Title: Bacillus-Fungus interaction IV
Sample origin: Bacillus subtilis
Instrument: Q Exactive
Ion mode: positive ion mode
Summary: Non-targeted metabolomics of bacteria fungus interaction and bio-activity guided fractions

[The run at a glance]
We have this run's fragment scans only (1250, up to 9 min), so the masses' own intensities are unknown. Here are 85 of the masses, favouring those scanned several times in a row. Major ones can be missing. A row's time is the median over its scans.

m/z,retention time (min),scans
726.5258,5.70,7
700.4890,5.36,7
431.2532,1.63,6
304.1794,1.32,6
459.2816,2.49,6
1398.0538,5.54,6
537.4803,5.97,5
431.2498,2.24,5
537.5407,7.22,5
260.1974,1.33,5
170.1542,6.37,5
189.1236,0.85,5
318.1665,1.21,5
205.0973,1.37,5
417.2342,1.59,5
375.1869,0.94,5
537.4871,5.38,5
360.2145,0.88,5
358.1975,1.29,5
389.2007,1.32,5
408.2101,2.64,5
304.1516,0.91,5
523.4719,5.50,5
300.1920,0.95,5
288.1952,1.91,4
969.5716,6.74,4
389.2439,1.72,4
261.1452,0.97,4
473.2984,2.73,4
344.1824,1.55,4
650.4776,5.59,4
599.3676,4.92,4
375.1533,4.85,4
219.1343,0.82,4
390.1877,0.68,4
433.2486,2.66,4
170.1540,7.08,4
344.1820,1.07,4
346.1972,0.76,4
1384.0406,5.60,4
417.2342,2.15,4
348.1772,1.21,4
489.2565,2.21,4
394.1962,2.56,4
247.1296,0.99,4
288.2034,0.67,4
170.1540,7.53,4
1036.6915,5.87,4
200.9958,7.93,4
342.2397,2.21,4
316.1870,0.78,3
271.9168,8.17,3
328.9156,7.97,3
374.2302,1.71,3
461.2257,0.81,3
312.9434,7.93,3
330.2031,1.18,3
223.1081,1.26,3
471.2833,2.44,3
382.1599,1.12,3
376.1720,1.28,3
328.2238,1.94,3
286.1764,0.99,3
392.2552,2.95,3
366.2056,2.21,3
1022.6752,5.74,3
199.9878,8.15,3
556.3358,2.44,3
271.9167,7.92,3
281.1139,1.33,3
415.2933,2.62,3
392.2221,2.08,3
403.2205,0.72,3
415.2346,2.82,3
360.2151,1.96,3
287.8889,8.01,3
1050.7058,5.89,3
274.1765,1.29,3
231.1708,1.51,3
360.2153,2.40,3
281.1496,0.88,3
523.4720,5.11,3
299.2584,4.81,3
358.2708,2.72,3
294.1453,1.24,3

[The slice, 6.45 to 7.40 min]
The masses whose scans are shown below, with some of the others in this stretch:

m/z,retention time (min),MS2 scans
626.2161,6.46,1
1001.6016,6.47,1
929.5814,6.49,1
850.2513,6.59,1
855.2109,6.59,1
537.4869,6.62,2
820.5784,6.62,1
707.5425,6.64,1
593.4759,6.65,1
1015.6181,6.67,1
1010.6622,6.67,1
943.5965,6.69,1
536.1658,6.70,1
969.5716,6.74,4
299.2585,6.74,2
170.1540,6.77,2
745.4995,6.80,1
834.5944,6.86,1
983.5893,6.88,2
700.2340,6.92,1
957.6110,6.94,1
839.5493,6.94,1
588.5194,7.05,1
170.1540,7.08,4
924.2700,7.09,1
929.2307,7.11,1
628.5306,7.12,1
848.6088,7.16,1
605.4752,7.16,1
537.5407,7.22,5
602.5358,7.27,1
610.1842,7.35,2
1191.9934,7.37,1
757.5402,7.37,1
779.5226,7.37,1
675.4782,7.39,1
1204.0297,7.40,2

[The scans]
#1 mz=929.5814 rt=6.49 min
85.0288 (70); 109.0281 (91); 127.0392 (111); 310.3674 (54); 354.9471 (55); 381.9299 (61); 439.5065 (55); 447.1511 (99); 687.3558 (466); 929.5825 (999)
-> Tentative composition C44H85N2O18+.
Assigned peaks:
  85.0288 = C4H5O2+
  109.0281 = C6H5O2+
  127.0392 = C6H7O3+
  687.3558 = C29H55N2O16+
  929.5825 = C44H85N2O18+ precursor
Candidates for C44H81NO18 [M+NH4]+, with the chance of each:
  iGb3Cer d18:1/8:0, CCCCCCCCCCCCCC=CC(O)C(COC1OC(CO)C(OC2OC(CO)C(O)C(OC3OC(CO)C(O)C(O)C3O)C2O)C(O)C1O)NC(=O)CCCCCCC: 0.16
  CCCCCCCCCCCCCC=CC(O)C(COC1OC(CO)C(OC2OC(CO)C(OC3OC(CO)C(O)C(O)C3O)C(O)C2O)C(O)C1O)NC(=O)CCCCCCC: 0.06
  CCCCC=CC(O)C(COC1OC(CO)C(OC2OC(CO)C(OC3OC(CO)C(O)C(O)C3O)C(O)C2O)C(O)C1O)NC(=O)CCCCCCCCCCCCCCCC: 0.04
  CCCCCCCCCCCCCCCC=CC(O)C(COC1OC(CO)C(OC2OC(CO)C(OC3OC(CO)C(O)C(O)C3O)C(O)C2O)C(O)C1O)NC(=O)CCCCC: 0.04
  CCCCCCCCC=CCCCCCCCC(=O)NC(COC1OC(CO)C(OC2OC(CO)C(OC3OC(CO)C(O)C(O)C3O)C(O)C2O)C(O)C1O)C(O)CCCCC: 0.03
  none of these: 0.67

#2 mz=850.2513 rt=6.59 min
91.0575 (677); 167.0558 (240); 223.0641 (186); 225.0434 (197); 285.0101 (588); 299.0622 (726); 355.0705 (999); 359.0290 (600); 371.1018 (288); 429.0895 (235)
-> Reads as siloxane background ion.

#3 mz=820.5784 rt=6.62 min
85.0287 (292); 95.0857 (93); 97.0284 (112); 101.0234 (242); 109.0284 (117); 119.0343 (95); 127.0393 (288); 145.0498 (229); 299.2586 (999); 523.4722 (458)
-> Low-mass fragments fit 127.0393 C6H7O3+, 101.0234 C4H5O3+, 95.0857 C7H11+, 85.0287 C4H5O2+.

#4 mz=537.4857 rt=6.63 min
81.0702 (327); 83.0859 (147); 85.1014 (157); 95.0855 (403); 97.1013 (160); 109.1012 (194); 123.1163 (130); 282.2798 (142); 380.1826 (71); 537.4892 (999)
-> Low-mass fragments fit 123.1163 C9H15+, 109.1012 C8H13+, 97.1013 C7H13+, 95.0855 C7H11+, 85.1014 C6H13+, 83.0859 C6H11+, 81.0702 C6H9+.

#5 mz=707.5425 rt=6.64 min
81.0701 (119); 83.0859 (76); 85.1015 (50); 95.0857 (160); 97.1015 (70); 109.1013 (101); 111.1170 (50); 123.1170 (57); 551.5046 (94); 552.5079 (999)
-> Composition C38H77NO8P+; not identified further. What was isolated is the M+1 isotope of that ion.

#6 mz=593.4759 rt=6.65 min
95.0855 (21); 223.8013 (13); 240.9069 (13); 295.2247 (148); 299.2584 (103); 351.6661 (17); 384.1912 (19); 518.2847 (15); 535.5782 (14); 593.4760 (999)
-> C34H66NaO6+; most likely C34H66O6 as [M+Na]+. No structure assigned. Another ion of the same compound would help confirm this.
Assigned peaks:
  95.0855 = C7H11+
  295.2247 = C16H32NaO3+
  299.2584 = C18H35O3+
  593.4760 = C34H66NaO6+ precursor

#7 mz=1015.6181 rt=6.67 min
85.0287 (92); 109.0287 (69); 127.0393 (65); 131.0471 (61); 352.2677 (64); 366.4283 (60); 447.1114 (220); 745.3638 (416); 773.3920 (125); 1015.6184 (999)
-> Low-mass fragments fit 127.0393 C6H7O3+, 109.0287 C6H5O2+, 85.0287 C4H5O2+.

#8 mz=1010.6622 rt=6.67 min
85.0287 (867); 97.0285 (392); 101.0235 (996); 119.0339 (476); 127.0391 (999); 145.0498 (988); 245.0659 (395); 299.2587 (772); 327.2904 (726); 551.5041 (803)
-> Low-mass fragments fit 101.0235 C4H5O3+, 85.0287 C4H5O2+.

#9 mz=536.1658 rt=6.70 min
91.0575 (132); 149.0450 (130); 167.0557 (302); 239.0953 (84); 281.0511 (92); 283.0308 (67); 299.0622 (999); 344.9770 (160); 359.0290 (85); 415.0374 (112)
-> Reads as siloxane background ion.

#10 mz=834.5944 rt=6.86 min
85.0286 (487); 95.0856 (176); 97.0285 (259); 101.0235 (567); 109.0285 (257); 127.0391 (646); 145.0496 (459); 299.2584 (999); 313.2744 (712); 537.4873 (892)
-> Tentative composition C44H84NO13+.
Assigned peaks:
  85.0286 = C4H5O2+
  95.0856 = C7H11+
  97.0285 = C5H5O2+
  101.0235 = C4H5O3+
  109.0285 = C6H5O2+
  127.0391 = C6H7O3+
  145.0496 = C6H9O4+
  299.2584 = C18H35O3+
  313.2744 = C19H37O3+
  537.4873 = C34H65O4+

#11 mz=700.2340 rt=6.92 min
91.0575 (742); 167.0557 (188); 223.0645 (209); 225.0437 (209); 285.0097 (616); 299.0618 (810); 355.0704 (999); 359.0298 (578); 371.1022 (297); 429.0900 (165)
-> Reads as siloxane background ion.

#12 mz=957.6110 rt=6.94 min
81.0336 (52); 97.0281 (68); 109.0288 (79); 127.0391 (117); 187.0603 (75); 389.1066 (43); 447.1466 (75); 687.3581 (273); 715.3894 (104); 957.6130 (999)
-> Low-mass fragments fit 109.0288 C6H5O2+, 81.0336 C5H5O+.

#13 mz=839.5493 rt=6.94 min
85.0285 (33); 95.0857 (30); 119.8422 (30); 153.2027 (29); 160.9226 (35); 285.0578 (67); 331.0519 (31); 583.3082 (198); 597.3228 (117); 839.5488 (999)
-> Low-mass fragments fit 95.0857 C7H11+, 85.0285 C4H5O2+.

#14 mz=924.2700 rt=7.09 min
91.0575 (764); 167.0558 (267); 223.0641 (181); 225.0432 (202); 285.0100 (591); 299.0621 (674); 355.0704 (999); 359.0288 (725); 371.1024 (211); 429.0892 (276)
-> Reads as siloxane background ion.

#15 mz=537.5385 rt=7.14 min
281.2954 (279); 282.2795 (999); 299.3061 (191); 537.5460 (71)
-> [M+H]+ of C34H68N2O2; probably N-[2-(hexadecanoylamino)ethyl]hexadecanamide, CCCCCCCCCCCCCCCC(=O)NCCNC(=O)CCCCCCCCCCCCCCC or a near isomer. Class: Fatty Acyls.
Assigned peaks:
  281.2954 = C18H37N2+
  282.2795 = C18H36NO+
  299.3061 = C18H39N2O+

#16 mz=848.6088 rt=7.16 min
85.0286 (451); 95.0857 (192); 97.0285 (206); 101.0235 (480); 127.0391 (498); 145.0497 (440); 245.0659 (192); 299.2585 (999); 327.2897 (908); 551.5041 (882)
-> Low-mass fragments fit 101.0235 C4H5O3+, 97.0285 C5H5O2+, 95.0857 C7H11+, 85.0286 C4H5O2+.

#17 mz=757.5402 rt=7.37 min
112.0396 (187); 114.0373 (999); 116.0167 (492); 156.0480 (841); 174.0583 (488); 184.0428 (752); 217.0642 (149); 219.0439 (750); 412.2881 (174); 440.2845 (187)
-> Low-mass fragments fit 112.0396 C5H6NO2+.

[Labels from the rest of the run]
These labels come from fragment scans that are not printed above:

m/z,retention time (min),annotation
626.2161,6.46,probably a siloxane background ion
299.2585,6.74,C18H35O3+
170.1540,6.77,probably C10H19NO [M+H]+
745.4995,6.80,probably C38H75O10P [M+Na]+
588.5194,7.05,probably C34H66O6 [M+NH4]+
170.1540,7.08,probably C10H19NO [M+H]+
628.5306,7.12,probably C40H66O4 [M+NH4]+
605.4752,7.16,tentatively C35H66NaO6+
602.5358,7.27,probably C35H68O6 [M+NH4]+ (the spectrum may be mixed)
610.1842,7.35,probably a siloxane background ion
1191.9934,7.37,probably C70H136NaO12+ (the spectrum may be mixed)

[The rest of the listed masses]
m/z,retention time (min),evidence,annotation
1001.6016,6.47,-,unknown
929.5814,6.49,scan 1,tentatively C44H85N2O18+
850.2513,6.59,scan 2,probably a siloxane background ion
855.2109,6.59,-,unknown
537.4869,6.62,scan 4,unknown
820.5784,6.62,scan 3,unknown
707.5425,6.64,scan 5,perhaps an isotope peak of C38H77NO8P+
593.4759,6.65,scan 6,probably C34H66O6 [M+Na]+
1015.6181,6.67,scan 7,unknown
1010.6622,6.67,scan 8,unknown
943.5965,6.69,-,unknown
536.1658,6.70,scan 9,probably a siloxane background ion
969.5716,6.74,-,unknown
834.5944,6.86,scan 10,tentatively C44H84NO13+
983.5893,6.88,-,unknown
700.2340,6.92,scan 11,probably a siloxane background ion
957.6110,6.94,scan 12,unknown
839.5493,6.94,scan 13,unknown
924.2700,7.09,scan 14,probably a siloxane background ion
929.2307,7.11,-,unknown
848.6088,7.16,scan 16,unknown
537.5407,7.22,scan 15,"likely N-[2-(hexadecanoylamino)ethyl]hexadecanamide or an isomer, C34H68N2O2 [M+H]+, usually a lab contaminant"
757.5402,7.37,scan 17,unknown
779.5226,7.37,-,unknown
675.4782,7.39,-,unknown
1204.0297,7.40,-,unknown